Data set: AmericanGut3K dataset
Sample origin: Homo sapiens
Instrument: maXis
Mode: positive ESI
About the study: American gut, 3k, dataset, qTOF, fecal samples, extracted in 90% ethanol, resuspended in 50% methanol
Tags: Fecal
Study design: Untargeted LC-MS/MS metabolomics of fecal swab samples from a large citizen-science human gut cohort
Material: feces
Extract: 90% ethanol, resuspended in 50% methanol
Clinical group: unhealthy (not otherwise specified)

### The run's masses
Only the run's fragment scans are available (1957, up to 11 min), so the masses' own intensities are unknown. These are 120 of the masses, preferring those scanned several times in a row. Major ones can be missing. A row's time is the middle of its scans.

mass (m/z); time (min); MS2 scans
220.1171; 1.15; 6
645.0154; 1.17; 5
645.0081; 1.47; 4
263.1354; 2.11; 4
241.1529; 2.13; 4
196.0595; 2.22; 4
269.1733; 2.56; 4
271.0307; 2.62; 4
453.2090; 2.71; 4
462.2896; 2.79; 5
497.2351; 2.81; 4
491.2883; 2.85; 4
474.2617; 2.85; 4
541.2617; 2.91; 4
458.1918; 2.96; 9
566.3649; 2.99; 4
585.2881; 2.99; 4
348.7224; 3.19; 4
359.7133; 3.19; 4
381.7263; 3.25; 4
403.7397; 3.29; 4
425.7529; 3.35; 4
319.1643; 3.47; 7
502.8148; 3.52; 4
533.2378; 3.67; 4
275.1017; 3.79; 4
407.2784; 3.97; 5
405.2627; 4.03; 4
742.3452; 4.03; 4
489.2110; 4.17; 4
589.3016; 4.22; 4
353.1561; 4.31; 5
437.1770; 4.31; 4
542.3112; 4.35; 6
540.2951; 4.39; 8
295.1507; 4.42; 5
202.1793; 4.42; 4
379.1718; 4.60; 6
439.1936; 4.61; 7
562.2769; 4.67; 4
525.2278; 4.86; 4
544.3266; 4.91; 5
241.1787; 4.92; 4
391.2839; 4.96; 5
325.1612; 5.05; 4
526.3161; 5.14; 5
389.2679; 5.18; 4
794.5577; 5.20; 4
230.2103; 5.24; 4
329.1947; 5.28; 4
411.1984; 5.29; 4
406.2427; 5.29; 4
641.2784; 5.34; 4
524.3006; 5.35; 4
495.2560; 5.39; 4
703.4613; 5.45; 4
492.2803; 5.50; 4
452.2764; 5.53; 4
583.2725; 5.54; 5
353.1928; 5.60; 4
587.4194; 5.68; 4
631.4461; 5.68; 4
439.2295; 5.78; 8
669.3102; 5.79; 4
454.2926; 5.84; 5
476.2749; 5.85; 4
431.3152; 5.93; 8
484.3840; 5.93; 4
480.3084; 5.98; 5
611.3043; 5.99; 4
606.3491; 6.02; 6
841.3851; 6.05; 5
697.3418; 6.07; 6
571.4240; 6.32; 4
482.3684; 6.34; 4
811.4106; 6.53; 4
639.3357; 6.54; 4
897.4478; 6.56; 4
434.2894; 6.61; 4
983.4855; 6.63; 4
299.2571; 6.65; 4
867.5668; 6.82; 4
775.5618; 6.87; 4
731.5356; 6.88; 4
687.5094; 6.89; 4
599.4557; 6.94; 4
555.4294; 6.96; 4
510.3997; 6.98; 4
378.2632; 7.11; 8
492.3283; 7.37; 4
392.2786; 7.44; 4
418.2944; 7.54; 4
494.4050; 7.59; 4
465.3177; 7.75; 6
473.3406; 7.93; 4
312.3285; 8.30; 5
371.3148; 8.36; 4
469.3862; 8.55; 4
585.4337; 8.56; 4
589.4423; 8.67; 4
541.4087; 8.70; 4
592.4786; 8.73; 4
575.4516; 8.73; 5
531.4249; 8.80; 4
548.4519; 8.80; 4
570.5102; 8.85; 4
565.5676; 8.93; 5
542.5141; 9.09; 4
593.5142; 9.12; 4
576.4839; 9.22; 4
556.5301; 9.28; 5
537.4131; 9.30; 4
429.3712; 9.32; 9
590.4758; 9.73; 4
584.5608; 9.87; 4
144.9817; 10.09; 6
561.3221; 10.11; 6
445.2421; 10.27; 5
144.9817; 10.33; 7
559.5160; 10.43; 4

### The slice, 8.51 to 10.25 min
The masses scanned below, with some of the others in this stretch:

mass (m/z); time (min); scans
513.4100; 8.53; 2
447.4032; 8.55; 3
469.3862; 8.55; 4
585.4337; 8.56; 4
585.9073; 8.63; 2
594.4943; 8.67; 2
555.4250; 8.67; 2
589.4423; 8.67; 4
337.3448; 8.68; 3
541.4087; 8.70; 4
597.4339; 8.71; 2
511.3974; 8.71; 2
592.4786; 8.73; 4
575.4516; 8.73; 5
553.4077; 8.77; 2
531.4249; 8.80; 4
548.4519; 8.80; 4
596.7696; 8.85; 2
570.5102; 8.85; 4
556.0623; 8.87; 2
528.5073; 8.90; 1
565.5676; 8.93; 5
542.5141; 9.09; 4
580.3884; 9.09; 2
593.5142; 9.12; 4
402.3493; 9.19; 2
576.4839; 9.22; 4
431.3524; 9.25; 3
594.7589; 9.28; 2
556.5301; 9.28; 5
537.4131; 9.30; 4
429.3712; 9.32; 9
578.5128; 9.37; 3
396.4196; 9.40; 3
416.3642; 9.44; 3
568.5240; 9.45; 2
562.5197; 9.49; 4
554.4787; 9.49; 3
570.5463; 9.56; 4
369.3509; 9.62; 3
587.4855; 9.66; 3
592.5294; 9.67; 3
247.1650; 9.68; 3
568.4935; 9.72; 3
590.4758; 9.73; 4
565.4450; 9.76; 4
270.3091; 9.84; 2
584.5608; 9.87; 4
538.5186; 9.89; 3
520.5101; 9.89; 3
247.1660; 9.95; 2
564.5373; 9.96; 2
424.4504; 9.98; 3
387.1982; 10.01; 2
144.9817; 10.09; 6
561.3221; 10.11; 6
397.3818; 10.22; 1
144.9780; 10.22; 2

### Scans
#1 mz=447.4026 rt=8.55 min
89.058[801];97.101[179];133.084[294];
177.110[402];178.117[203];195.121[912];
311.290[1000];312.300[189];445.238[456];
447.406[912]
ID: Fragments with one fitting formula: 97.101 C7H13+, 89.058 C4H9O2+.

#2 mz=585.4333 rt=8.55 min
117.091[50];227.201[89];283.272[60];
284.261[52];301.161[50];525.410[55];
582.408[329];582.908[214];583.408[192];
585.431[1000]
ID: Ion formula probably C40H57O3+. This scan alone may not settle the call.

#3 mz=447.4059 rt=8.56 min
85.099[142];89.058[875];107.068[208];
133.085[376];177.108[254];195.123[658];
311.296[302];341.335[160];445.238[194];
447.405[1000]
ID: C26H55O5+; most likely C26H54O5 as [M+H]+. No structure assigned. This scan alone may not settle the call.
Candidates for C26H54O5 [M+H]+, with the chance of each:
  2-[2-[2-(2-octadecoxyethoxy)ethoxy]ethoxy]ethanol, CCCCCCCCCCCCCCCCCCOCCOCCOCCOCCO (24%)
  1-[2-[2-[2-(2-octoxyethoxy)ethoxy]ethoxy]ethoxy]decane, CCCCCCCCCCOCCOCCOCCOCCOCCCCCCCC (3%)
  something else (73%)
Peak assignments:
  447.405 C26H55O5+ precursor
  195.123 C8H19O5+
  85.099 C6H13+

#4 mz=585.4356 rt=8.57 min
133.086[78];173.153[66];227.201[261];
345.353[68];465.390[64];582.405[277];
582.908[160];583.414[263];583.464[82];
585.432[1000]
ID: Ion formula probably C33H61O8+. This scan alone may not settle the call.

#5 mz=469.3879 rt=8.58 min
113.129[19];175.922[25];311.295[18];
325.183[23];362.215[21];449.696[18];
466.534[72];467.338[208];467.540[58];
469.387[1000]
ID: Appears at about the same time as scan 3, and the two masses fit one molecule, C26H54O5, as [M+H]+ there and [M+Na]+ here. The ion is then C26H54NaO5+.

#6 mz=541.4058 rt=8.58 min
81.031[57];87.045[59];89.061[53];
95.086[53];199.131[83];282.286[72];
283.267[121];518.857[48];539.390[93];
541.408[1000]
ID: Fragments with one fitting formula: 95.086 C7H11+.

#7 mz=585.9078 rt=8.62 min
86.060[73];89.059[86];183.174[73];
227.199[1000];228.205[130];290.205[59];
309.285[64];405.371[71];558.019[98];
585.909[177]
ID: Fragments with one fitting formula: 89.059 C4H9O2+, 86.060 C4H8NO+.

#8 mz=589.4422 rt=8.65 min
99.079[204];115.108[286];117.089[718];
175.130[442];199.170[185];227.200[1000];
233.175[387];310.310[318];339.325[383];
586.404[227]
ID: Ion formula probably C36H61O6+. This scan alone may not settle the call.
Peak assignments:
  339.325 C22H43O2+
  233.175 C12H25O4+
  227.200 C14H27O2+
  199.170 C12H23O2+
  117.089 C6H13O2+
  99.079 C6H11O+

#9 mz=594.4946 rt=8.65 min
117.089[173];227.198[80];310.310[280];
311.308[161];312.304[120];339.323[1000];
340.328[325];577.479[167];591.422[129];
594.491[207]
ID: Ion formula probably C32H68NO8+. This ion alone may not settle the call. Much of the strong signal is not assigned to this ion.

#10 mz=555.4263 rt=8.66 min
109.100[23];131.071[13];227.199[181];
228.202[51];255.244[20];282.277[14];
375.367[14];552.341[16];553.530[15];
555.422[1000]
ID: [M+Na]+ of C30H60O7; a weak lead is CCCCCCCCCCCC(=O)OCCOCCOCCOCCOCCOCCCCCCCC or something close to it. This scan alone may not settle the call.
Peak assignments:
  555.422 C30H60NaO7+ precursor
  227.199 C14H27O2+
  131.071 C6H11O3+
  109.100 C8H13+

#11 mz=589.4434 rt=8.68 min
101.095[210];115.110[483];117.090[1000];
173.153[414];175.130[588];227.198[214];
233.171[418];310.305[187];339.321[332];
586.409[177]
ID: Ion formula probably C36H61O6+. This scan alone may not settle the call.
Peak assignments:
  339.321 C22H43O2+
  233.171 C12H25O4+
  227.198 C14H27O2+
  173.153 C10H21O2+
  117.090 C6H13O2+
  115.110 C7H15O+
  101.095 C6H13O+

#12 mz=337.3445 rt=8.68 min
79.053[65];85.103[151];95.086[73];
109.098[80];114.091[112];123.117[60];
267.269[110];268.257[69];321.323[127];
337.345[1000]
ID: Ion formula C23H45O+; adduct and structure open. This scan alone may not settle the call.

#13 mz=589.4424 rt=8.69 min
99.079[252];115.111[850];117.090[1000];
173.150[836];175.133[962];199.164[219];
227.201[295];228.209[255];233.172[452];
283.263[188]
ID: Ion formula probably C36H61O6+. This scan alone may not settle the call.
Peak assignments:
  283.263 C18H35O2+
  233.172 C12H25O4+
  175.133 C9H19O3+
  117.090 C6H13O2+
  115.111 C7H15O+
  99.079 C6H11O+

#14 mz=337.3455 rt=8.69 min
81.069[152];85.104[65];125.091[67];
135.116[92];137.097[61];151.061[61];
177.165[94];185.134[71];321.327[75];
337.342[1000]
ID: Ion formula C23H45O+; adduct and structure open. This scan alone may not settle the call.

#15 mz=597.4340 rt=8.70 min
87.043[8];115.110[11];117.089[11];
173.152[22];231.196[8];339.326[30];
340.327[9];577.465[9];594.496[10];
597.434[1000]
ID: Ion formula probably C32H62NaO8+. This ion alone may not settle the call.
Peak assignments:
  597.434 C32H62NaO8+ precursor
  339.326 C22H43O2+
  173.152 C10H21O2+
  115.110 C7H15O+
  87.043 C4H7O2+

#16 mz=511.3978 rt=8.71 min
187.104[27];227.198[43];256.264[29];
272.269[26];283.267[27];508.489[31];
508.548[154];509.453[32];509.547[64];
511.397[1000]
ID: Ion formula probably C28H56NaO6+. This scan alone may not settle the call.

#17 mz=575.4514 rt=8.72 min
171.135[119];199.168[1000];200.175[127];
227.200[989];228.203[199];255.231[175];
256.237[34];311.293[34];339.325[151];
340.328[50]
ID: [M+H]+ of C32H62O8; probably CCCCCCCCCCCC(=O)OCCOCCOCCOCCOCCOC(=O)CCCCCCCCC or a near isomer. Likely class: Glycerolipids.
Peak assignments:
  339.325 C22H43O2+
  255.231 C16H31O2+
  227.200 C14H27O2+
  199.168 C12H23O2+

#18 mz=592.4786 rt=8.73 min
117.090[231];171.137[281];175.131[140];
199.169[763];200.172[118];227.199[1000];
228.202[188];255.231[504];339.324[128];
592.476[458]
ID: Appears at about the same time as scan 17, and together they fit one molecule, C32H62O8, as [M+H]+ there and [M+NH4]+ here. That would make the ion C32H66NO8+.
Peak assignments:
  592.476 C32H66NO8+ precursor
  339.324 C22H43O2+
  255.231 C16H31O2+
  227.199 C14H27O2+
  199.169 C12H23O2+
  175.131 C9H19O3+
  171.137 C10H19O2+
  117.090 C6H13O2+

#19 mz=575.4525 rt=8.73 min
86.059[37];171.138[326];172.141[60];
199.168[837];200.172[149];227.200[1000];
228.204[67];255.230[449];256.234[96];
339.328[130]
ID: Ion formula probably C32H63O8+.
Candidates for C32H62O8 [M+H]+, with the chance of each:
  CCCCCCCCCCCCCC(=O)OCCOCCOCCOCCOCCOC(=O)CCCCCCC (in silico) (16%)
  something else (84%)
Peak assignments:
  255.230 C16H31O2+
  227.200 C14H27O2+
  199.168 C12H23O2+
  171.138 C10H19O2+

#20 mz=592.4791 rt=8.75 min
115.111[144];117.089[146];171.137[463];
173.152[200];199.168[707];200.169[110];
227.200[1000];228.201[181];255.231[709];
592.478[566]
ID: Comes out with scan 17, and together they fit one molecule, C32H62O8, as [M+H]+ there and [M+NH4]+ here. The ion is then C32H66NO8+.
Peak assignments:
  592.478 C32H66NO8+ precursor
  255.231 C16H31O2+
  227.200 C14H27O2+
  199.168 C12H23O2+
  173.152 C10H21O2+
  171.137 C10H19O2+
  117.089 C6H13O2+
  115.111 C7H15O+

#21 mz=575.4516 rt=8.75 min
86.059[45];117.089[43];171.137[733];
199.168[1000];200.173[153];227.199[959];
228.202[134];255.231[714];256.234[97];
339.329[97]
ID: Ion formula probably C32H63O8+.
Candidates for C32H62O8 [M+H]+, with the chance of each:
  CCCCCCCCCCCCCC(=O)OCCOCCOCCOCCOCCOC(=O)CCCCCCC (in silico) (16%)
  something else (84%)
Peak assignments:
  255.231 C16H31O2+
  227.199 C14H27O2+
  199.168 C12H23O2+
  171.137 C10H19O2+

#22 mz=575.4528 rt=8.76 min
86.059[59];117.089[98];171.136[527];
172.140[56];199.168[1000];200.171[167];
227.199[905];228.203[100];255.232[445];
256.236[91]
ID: Ion formula probably C32H63O8+.
Candidates for C32H62O8 [M+H]+, with the chance of each:
  CCCCCCCCCCCCCC(=O)OCCOCCOCCOCCOCCOC(=O)CCCCCCC (in silico) (16%)
  something else (84%)
Peak assignments:
  255.232 C16H31O2+
  227.199 C14H27O2+
  199.168 C12H23O2+
  171.136 C10H19O2+
  117.089 C6H13O2+

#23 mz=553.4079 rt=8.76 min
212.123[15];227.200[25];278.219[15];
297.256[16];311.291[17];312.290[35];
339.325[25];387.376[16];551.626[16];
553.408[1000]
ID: Ion formula probably C30H58NaO7+. This ion alone may not settle the call.

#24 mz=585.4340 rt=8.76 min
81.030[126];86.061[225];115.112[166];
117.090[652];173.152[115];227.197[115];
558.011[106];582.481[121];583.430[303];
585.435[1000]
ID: No annotation.

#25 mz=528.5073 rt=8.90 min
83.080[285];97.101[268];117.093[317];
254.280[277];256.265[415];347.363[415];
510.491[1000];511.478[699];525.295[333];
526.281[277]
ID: Precursor loses NH3 to 511.478. Fragments with one fitting formula: 97.101 C7H13+.

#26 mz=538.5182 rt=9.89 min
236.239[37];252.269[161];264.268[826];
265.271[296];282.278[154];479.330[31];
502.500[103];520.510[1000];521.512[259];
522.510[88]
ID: ceramide; Cer 18:1;O2/16:0; C34H67NO3; [M+H]+. Double-bond positions are not determined.
Peak assignments:
  520.510 C34H66NO2+ loss of H2O
  282.278 C18H36NO+
  264.268 C18H34N+
  252.269 C17H34N+

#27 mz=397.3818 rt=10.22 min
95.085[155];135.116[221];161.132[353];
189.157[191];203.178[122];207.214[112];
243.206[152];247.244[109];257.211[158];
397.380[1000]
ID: Ion formula C29H49+; adduct and structure open.
Peak assignments:
  397.380 C29H49+ precursor
  203.178 C15H23+ loss of C14H26
  161.132 C12H17+
  135.116 C10H15+
  95.085 C7H11+

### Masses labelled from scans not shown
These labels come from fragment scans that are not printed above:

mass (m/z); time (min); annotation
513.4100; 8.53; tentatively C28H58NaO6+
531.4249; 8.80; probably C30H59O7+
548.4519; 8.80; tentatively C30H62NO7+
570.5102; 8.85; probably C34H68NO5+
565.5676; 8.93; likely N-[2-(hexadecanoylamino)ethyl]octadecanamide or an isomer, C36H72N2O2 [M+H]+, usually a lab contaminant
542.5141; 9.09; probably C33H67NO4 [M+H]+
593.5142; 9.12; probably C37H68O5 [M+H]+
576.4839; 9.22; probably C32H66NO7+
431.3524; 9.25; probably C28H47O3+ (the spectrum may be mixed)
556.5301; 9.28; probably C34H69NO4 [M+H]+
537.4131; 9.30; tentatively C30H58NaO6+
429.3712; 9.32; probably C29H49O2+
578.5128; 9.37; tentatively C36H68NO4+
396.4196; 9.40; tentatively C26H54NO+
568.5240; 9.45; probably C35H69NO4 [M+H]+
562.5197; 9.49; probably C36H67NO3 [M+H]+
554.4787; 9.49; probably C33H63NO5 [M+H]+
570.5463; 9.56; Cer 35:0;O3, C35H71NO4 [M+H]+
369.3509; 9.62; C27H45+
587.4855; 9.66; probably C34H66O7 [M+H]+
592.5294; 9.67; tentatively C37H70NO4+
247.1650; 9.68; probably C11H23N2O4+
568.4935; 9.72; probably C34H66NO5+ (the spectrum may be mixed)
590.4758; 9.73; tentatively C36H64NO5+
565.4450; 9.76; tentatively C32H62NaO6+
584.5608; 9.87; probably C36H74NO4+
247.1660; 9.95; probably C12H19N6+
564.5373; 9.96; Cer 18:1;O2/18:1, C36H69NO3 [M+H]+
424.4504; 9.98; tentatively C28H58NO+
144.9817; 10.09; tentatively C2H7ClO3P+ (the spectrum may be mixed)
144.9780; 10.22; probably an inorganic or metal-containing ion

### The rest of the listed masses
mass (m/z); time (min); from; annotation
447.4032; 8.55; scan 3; probably C26H54O5 [M+H]+
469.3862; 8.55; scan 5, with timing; probably [M+Na]+ of the molecule that gives 447.4032 (C26H54O5)
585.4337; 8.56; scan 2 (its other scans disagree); tentatively C40H57O3+
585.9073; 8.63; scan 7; unknown
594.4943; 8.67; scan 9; tentatively C32H68NO8+ (the spectrum may be mixed)
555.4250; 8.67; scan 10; tentatively CCCCCCCCCCCC(=O)OCCOCCOCCOCCOCCOCCCCCCCC or an isomer, C30H60O7 [M+Na]+, usually a lab contaminant
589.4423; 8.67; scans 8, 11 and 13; tentatively C36H61O6+
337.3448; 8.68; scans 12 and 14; probably C23H45O+
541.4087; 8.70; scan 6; unknown
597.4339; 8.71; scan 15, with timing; probably [M+Na]+ of the molecule that gives 575.4516 (C32H62O8), usually a lab contaminant
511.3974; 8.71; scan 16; tentatively C28H56NaO6+
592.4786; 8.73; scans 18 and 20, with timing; probably [M+NH4]+ of the molecule that gives 575.4516 (C32H62O8), usually a lab contaminant
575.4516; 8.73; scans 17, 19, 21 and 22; likely CCCCCCCCCCCC(=O)OCCOCCOCCOCCOCCOC(=O)CCCCCCCCC or an isomer, C32H62O8 [M+H]+, usually a lab contaminant
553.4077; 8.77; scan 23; tentatively C30H58NaO7+
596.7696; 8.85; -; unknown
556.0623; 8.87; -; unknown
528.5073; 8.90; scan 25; unknown
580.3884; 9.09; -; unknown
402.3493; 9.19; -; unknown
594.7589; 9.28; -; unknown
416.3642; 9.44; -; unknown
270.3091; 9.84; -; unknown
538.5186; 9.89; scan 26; Cer 18:1;O2/16:0, C34H67NO3 [M+H]+
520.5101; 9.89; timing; probably [M+H-H2O]+ of the molecule that gives 538.5186 (Cer 18:1;O2/16:0)
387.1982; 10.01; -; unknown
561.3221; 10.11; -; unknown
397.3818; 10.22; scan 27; C29H49+

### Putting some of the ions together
- At 8.55 min, 2 masses probably come from one molecule, C26H54O5: 447.4032 [M+H]+ and 469.3862 [M+Na]+.
- At 8.73 min, 3 masses probably come from one molecule, likely CCCCCCCCCCCC(=O)OCCOCCOCCOCCOCCOC(=O)CCCCCCCCC or an isomer (C32H62O8), usually a lab contaminant: 575.4516 [M+H]+, 597.4339 [M+Na]+ and 592.4786 [M+NH4]+.
- At 9.89 min, 2 masses probably come from one molecule, Cer 18:1;O2/16:0 (C34H67NO3): 538.5186 [M+H]+ and 520.5101 [M+H-H2O]+.